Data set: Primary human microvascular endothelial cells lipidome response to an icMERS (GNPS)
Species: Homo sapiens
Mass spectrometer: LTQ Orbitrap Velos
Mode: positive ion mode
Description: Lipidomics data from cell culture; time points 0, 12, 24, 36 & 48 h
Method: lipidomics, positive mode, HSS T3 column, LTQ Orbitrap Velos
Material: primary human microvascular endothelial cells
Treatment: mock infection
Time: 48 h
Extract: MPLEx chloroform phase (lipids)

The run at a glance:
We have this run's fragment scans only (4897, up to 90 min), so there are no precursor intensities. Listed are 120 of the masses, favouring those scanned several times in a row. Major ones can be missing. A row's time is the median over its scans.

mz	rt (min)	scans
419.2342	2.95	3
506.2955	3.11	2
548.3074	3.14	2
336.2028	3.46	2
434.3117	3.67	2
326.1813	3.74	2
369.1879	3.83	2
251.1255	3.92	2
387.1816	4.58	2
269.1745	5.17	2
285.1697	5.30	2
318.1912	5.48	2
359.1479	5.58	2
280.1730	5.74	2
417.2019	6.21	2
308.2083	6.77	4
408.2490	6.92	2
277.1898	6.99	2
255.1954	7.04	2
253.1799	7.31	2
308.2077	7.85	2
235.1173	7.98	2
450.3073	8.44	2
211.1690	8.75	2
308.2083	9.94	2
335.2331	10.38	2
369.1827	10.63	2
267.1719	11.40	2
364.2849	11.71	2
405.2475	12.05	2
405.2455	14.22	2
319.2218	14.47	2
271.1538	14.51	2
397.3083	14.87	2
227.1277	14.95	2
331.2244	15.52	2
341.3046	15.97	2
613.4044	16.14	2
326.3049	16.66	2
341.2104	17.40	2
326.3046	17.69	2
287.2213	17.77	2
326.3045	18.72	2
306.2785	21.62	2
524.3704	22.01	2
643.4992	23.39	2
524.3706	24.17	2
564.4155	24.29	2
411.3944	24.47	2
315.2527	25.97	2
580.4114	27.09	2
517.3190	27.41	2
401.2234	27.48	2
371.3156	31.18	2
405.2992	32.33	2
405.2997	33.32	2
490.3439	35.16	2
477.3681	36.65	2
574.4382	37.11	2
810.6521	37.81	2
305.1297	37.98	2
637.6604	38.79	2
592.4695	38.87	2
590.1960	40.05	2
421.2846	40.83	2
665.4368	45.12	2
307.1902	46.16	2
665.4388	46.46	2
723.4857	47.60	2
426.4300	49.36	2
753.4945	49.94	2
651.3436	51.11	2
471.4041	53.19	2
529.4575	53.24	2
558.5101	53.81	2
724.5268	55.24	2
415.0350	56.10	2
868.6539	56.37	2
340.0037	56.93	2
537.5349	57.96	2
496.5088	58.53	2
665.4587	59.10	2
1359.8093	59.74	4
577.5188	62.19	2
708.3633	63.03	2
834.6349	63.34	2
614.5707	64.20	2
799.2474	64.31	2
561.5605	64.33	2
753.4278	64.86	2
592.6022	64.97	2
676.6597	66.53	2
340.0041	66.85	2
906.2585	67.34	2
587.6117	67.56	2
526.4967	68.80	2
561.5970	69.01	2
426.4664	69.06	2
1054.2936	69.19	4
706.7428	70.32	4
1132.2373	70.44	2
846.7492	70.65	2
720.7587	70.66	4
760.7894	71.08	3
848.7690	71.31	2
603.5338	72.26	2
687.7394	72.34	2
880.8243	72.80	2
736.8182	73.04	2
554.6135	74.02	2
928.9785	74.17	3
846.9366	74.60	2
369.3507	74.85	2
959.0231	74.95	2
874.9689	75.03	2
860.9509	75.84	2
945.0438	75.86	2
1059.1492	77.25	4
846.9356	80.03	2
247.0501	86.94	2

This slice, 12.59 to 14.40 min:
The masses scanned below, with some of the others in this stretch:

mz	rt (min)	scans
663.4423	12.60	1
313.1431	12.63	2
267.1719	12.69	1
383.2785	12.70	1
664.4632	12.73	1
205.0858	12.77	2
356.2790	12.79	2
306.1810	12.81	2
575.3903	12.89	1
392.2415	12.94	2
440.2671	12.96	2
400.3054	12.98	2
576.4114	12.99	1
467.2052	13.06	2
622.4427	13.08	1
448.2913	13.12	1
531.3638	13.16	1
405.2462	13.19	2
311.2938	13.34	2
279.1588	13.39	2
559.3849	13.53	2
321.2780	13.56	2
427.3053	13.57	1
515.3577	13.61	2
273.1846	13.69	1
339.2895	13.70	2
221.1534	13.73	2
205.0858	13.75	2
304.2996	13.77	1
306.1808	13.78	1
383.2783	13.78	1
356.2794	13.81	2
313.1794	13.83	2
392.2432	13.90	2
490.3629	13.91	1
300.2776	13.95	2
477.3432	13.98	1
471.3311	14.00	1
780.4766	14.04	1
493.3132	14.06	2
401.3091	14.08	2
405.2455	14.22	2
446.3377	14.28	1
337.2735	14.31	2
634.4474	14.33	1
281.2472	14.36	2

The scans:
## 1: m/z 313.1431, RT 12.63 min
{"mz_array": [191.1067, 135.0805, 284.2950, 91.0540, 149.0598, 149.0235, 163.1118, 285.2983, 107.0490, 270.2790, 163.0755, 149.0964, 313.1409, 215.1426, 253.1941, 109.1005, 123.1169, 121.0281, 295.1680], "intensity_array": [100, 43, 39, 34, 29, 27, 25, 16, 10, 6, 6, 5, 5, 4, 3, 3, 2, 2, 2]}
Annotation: C19H21O4+; most likely C19H20O4 as [M+H]+. No structure assigned. Confidence 0.86.
Assigned peaks: m/z 91.0540 C7H7+ | m/z 107.0490 C7H7O+ | m/z 135.0805 C9H11O+ | m/z 149.0235 C8H5O3+ | m/z 149.0598 C9H9O2+ | m/z 149.0964 C10H13O+ | m/z 163.0755 C10H11O2+ | m/z 163.1118 C11H15O+ | m/z 191.1067 C12H15O2+ | m/z 215.1426 C15H19O+ (C4H2O3 lost) | m/z 313.1409 C19H21O4+ precursor

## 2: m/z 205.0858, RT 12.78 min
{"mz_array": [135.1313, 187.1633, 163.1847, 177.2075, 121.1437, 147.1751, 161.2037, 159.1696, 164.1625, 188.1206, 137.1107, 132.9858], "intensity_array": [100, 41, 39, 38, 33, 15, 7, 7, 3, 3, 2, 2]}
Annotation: Tentative composition C12H13O3+. This scan alone may not settle the call. Much of the strong signal is not assigned to this ion.

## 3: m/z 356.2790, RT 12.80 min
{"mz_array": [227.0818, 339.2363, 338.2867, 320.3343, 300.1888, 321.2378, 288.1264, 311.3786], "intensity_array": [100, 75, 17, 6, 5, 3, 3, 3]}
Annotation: Ion formula C20H38NO4+; adduct and structure open. This scan alone may not settle the call. Much of the strong signal is not assigned to this ion.

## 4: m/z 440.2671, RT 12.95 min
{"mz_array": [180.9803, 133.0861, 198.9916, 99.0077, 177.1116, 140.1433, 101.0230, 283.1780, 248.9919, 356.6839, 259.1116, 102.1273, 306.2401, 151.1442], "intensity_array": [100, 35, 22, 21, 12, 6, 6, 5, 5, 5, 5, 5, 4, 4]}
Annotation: Tentatively Docusate, CCCCC(CC)COC(=O)CC(C(=O)OCC(CC)CCCC)S(=O)(=O)O (C20H38O7S, [M+NH4]+). Confidence 0.64. Likely class: Fatty Acyls.
Assigned peaks: m/z 99.0077 C4H3O3+ | m/z 101.0230 C4H5O3+ | m/z 133.0861 C6H13O3+ | m/z 177.1116 C8H17O4+ | m/z 180.9803 C4H5O6S+ | m/z 198.9916 C4H7O7S+
Chance of each structure for C20H38O7S [M+NH4]+: 0.64 Docusate, CCCCC(CC)COC(=O)CC(C(=O)OCC(CC)CCCC)S(=O)(=O)O | 0.07 1,4-dioctoxy-1,4-dioxobutane-2-sulfonic acid, CCCCCCCCOC(=O)CC(C(=O)OCCCCCCCC)S(=O)(=O)O | 0.04 1,4-di(octan-3-yloxy)-1,4-dioxobutane-2-sulfonic acid, CCCCCC(CC)OC(=O)CC(C(=O)OC(CC)CCCCC)S(=O)(=O)O | 0.04 4-hexadecoxy-4-oxo-3-sulfobutanoic acid, CCCCCCCCCCCCCCCCOC(=O)C(CC(=O)O)S(=O)(=O)O | 0.03 1,4-di(octan-4-yloxy)-1,4-dioxobutane-2-sulfonic acid, CCCCC(CCC)OC(=O)CC(C(=O)OC(CCC)CCCC)S(=O)(=O)O | 0.18 something else

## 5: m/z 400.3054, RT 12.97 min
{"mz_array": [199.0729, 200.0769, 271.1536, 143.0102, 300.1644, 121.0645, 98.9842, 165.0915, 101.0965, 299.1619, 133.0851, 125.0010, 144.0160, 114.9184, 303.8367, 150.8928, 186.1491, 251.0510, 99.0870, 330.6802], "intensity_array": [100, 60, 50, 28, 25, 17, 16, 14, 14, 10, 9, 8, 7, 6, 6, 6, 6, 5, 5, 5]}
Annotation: Tentative composition C22H42NO5+. This scan alone may not settle the call. Much of the strong signal is not assigned to this ion.

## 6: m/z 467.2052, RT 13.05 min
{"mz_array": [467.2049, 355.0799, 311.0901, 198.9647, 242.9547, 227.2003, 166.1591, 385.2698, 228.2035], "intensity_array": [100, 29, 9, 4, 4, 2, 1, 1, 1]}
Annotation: Candidate ion formulas, none certain: C19H35N2O9S+, score 0.36.

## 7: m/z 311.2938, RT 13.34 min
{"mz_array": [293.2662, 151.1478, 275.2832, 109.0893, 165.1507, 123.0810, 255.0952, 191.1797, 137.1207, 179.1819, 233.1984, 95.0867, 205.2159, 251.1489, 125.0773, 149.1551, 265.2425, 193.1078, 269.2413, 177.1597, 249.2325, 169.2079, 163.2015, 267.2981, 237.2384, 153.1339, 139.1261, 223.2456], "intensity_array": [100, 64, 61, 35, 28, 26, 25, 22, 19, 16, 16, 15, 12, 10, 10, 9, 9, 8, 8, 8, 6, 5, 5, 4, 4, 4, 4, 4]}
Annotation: Tentative composition C20H39O2+. Much of the strong signal is not assigned to this ion.

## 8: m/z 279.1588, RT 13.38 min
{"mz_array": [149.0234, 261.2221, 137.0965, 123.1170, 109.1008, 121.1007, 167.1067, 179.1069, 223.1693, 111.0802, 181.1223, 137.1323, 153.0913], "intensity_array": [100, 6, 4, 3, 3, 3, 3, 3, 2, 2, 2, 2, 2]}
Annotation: C16H23O4+; most likely C16H22O4 as [M+H]+. No structure assigned. Confidence 0.95. Likely class: Benzene and substituted derivatives.
Assigned peaks: m/z 149.0234 C8H5O3+

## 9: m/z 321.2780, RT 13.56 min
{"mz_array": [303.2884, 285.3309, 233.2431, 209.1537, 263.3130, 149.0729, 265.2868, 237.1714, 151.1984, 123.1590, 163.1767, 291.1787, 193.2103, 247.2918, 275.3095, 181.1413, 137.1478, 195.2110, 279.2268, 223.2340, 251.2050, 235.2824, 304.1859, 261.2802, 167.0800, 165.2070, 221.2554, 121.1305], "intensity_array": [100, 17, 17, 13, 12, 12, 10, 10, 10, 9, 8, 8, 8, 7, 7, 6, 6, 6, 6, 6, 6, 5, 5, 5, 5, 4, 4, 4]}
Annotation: Ion formula C21H37O2+; adduct and structure open. This scan alone may not settle the call. Much of the strong signal is not assigned to this ion.

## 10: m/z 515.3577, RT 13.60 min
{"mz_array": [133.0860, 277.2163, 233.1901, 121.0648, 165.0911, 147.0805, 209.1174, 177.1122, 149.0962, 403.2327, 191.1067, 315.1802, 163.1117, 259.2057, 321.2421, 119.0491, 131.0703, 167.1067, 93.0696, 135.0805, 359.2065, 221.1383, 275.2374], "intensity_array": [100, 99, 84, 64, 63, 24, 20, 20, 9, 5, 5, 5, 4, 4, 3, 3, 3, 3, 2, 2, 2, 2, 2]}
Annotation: Tentatively CC(C)(C)CC(C)(C)c1ccc(OCCOCCOCCOCCOCCOCCOCCO)cc1 (C28H50O8, [M+H]+). Confidence 0.67. Likely class: Benzene and substituted derivatives.
Assigned peaks: m/z 121.0648 C8H9O+ | m/z 147.0805 C10H11O+ | m/z 149.0962 C10H13O+ | m/z 163.1117 C11H15O+ | m/z 165.0911 C10H13O2+ | m/z 191.1067 C12H15O2+ | m/z 209.1174 C12H17O3+ | m/z 233.1901 C16H25O+ | m/z 259.2057 C18H27O+ | m/z 277.2163 C18H29O2+ | m/z 315.1802 C16H27O6+ | m/z 403.2327 C20H35O8+
Chance of each structure for C28H50O8 [M+H]+: 0.67 CC(C)(C)CC(C)(C)c1ccc(OCCOCCOCCOCCOCCOCCOCCO)cc1 | 0.03 CCCCCCCCc1ccc(OCCOCCOCCOCCOCCOCCOCCO)cc1 | 0.30 something else

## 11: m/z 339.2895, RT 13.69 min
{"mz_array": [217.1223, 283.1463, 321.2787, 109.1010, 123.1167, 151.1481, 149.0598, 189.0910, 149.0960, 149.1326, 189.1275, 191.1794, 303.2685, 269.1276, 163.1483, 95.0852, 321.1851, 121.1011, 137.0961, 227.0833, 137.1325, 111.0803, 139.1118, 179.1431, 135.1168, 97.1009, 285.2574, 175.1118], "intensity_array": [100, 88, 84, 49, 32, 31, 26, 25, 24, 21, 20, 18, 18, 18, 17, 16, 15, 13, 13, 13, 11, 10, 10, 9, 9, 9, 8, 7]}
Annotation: Ion formula C21H39O3+; adduct and structure open. Confidence 0.99.
Assigned peaks: m/z 95.0852 C7H11+ | m/z 97.1009 C7H13+ | m/z 109.1010 C8H13+ | m/z 111.0803 C7H11O+ | m/z 121.1011 C9H13+ | m/z 123.1167 C9H15+ | m/z 135.1168 C10H15+ | m/z 137.0961 C9H13O+ | m/z 137.1325 C10H17+ | m/z 139.1118 C9H15O+ | m/z 149.0960 C10H13O+ | m/z 149.1326 C11H17+ | m/z 151.1481 C11H19+ | m/z 163.1483 C12H19+ | m/z 175.1118 C12H15O+ | m/z 179.1431 C12H19O+ | m/z 191.1794 C14H23+ | m/z 285.2574 C21H33+ (3 H2O lost) | m/z 303.2685 C21H35O+ (2 H2O lost) | m/z 321.2787 C21H37O2+ (H2O lost)

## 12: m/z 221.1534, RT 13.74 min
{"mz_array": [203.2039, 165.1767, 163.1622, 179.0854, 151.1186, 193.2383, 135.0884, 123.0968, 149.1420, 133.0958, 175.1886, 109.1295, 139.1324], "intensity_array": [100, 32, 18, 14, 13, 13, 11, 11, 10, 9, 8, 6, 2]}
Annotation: Ion formula C14H21O2+; adduct and structure open. This scan alone may not settle the call. Much of the strong signal is not assigned to this ion.

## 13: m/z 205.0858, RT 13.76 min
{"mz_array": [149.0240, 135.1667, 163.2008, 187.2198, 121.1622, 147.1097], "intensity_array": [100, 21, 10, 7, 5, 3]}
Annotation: Tentative composition C12H13O3+. This scan alone may not settle the call. Confidence 0.70.
Assigned peaks: m/z 149.0240 C8H5O3+ (C4H8 lost)

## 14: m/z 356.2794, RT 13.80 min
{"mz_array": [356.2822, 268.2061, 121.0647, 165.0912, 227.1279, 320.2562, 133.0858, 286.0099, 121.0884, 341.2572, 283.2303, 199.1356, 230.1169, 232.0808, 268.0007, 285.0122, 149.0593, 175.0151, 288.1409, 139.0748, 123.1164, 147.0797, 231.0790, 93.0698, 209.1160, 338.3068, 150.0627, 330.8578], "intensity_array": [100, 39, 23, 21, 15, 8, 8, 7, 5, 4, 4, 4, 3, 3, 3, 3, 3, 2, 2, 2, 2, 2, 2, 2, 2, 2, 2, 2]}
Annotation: Candidate ion formulas, none certain: C20H38NO4+, score 0.59. Under C20H38NO4+: assigned ions: 268.2061 C19H26N+, 227.1279 C12H19O4+, 165.0912 C10H13O2+, 149.0593 C9H9O2+, 147.0797 C10H11O+, 139.0748 C8H11O2+, 123.1164 C9H15+, 121.0647 C8H9O+, 93.0698 C7H9+.

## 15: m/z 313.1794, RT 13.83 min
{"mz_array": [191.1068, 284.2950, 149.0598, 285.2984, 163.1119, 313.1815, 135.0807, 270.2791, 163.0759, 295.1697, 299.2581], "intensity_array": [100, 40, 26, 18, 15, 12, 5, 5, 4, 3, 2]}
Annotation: C20H25O3+; most likely C20H24O3 as [M+H]+. No structure assigned. Confidence 0.87.
Assigned peaks: m/z 135.0807 C9H11O+ | m/z 149.0598 C9H9O2+ | m/z 163.1119 C11H15O+ | m/z 191.1068 C12H15O2+ | m/z 313.1815 C20H25O3+ precursor
Chance of each structure for C20H24O3 [M+H]+: 0.22 2-[[4-[2-(4-ethoxyphenyl)propan-2-yl]phenoxy]methyl]oxirane, CCOc1ccc(C(C)(C)c2ccc(OCC3CO3)cc2)cc1 | 0.06 COc1ccc(C(C)(C)c2ccc(OC(C)=O)c(C)c2)cc1C | 0.04 CCOc1ccc(C(C(=O)CC)c2ccc(OCC)cc2)cc1 (in silico) | 0.68 something else

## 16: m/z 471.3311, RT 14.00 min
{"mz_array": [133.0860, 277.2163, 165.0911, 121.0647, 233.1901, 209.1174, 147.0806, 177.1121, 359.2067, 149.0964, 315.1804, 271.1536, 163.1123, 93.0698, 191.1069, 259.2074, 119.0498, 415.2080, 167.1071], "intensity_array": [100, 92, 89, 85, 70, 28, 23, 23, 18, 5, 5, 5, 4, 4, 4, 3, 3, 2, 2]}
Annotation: Tentatively CC(C)(C)CC(C)(C)c1ccc(OCCOCCOCCOCCOCCOCCO)cc1 (C26H46O7, [M+H]+). Confidence 0.67. Likely class: Benzene and substituted derivatives.
Assigned peaks: m/z 121.0647 C8H9O+ | m/z 147.0806 C10H11O+ | m/z 149.0964 C10H13O+ | m/z 163.1123 C11H15O+ | m/z 165.0911 C10H13O2+ | m/z 209.1174 C12H17O3+ | m/z 233.1901 C16H25O+ | m/z 271.1536 C14H23O5+ | m/z 277.2163 C18H29O2+ | m/z 315.1804 C16H27O6+ | m/z 359.2067 C18H31O7+
Chance of each structure for C26H46O7 [M+H]+: 0.67 CC(C)(C)CC(C)(C)c1ccc(OCCOCCOCCOCCOCCOCCO)cc1 | 0.33 something else

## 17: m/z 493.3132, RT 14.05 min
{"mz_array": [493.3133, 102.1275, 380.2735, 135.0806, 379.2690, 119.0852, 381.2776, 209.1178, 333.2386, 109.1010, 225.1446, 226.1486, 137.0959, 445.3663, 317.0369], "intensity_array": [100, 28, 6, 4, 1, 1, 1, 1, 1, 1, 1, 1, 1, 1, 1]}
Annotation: Comes out with scan 16, and the two masses fit one molecule, C26H46O7, as [M+H]+ there and [M+Na]+ here. So this ion is probably C26H46NaO7+.

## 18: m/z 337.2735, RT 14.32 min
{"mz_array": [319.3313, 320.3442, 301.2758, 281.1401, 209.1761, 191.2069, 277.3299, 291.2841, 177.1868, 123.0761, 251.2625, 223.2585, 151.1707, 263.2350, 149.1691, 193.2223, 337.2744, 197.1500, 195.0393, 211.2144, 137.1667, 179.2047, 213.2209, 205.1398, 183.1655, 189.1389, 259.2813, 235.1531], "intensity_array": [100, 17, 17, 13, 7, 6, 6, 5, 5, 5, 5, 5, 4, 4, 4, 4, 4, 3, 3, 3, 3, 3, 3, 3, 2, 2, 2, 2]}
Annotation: Ion formula C21H37O3+; adduct and structure open. This scan alone may not settle the call. Much of the strong signal is not assigned to this ion.

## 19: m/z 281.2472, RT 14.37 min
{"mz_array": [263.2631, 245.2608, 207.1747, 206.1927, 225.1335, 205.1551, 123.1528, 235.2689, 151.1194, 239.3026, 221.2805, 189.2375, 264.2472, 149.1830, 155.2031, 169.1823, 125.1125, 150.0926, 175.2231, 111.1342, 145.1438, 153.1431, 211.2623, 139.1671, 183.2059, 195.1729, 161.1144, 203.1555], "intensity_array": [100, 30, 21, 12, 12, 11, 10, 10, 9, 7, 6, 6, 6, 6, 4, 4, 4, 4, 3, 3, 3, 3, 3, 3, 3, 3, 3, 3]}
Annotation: Tentative composition C18H33O2+. Much of the strong signal is not assigned to this ion.

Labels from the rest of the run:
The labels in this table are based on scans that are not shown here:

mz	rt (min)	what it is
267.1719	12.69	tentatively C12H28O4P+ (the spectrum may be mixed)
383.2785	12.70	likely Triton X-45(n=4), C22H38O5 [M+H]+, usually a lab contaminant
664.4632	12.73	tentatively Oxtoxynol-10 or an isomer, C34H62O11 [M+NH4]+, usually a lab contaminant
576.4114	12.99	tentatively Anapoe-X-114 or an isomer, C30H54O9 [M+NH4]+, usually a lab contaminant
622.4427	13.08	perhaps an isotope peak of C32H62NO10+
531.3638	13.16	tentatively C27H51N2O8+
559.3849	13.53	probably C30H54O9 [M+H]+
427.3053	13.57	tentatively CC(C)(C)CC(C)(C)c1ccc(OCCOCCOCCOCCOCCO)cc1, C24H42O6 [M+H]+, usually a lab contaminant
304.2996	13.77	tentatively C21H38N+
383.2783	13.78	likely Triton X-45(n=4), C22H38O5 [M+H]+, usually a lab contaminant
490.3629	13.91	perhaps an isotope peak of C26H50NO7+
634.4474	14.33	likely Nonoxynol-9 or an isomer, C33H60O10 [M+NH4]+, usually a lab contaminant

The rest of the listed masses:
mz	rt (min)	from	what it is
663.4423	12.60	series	likely a PEG-type polymer or detergent, one of a series with steps of C2H4O
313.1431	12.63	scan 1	probably C19H20O4 [M+H]+
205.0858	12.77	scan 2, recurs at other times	tentatively C12H13O3+ (the spectrum may be mixed) (perhaps background, or a peak's tail)
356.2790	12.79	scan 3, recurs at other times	probably C20H38NO4+ (the spectrum may be mixed) (perhaps background, or a peak's tail)
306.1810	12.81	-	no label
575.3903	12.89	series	likely a PEG-type polymer or detergent, one of a series with steps of C2H4O
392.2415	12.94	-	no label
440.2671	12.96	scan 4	tentatively Docusate, C20H38O7S [M+NH4]+, usually a lab contaminant
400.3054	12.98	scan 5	tentatively C22H42NO5+ (the spectrum may be mixed)
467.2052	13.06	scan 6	no label
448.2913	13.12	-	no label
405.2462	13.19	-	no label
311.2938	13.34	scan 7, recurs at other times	tentatively C20H39O2+ (the spectrum may be mixed) (perhaps background, or a peak's tail)
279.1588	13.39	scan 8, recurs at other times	probably C16H22O4 [M+H]+ (perhaps background, or a peak's tail)
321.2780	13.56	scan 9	probably C21H37O2+ (the spectrum may be mixed)
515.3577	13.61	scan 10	tentatively CC(C)(C)CC(C)(C)c1ccc(OCCOCCOCCOCCOCCOCCOCCO)cc1, C28H50O8 [M+H]+, usually a lab contaminant
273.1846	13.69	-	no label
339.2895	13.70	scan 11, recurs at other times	C21H39O3+ (perhaps background, or a peak's tail)
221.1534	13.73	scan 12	probably C14H21O2+ (the spectrum may be mixed)
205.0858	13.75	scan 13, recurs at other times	tentatively C12H13O3+ (perhaps background, or a peak's tail)
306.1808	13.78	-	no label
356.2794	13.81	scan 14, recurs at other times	no label (perhaps background, or a peak's tail)
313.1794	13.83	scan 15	probably C20H24O3 [M+H]+
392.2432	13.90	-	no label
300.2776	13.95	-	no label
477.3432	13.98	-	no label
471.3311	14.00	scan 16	tentatively CC(C)(C)CC(C)(C)c1ccc(OCCOCCOCCOCCOCCOCCO)cc1, C26H46O7 [M+H]+, usually a lab contaminant
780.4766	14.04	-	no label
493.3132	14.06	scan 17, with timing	probably [M+Na]+ of the molecule that gives 471.3311 (C26H46O7), usually a lab contaminant
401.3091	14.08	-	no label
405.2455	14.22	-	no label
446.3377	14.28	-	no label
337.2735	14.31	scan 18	probably C21H37O3+ (the spectrum may be mixed)
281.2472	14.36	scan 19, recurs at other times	tentatively C18H33O2+ (the spectrum may be mixed) (perhaps background, or a peak's tail)

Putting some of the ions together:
- At 14.00 min, 2 masses probably come from one molecule, tentatively CC(C)(C)CC(C)(C)c1ccc(OCCOCCOCCOCCOCCOCCO)cc1 (C26H46O7), usually a lab contaminant: 471.3311 [M+H]+ and 493.3132 [M+Na]+.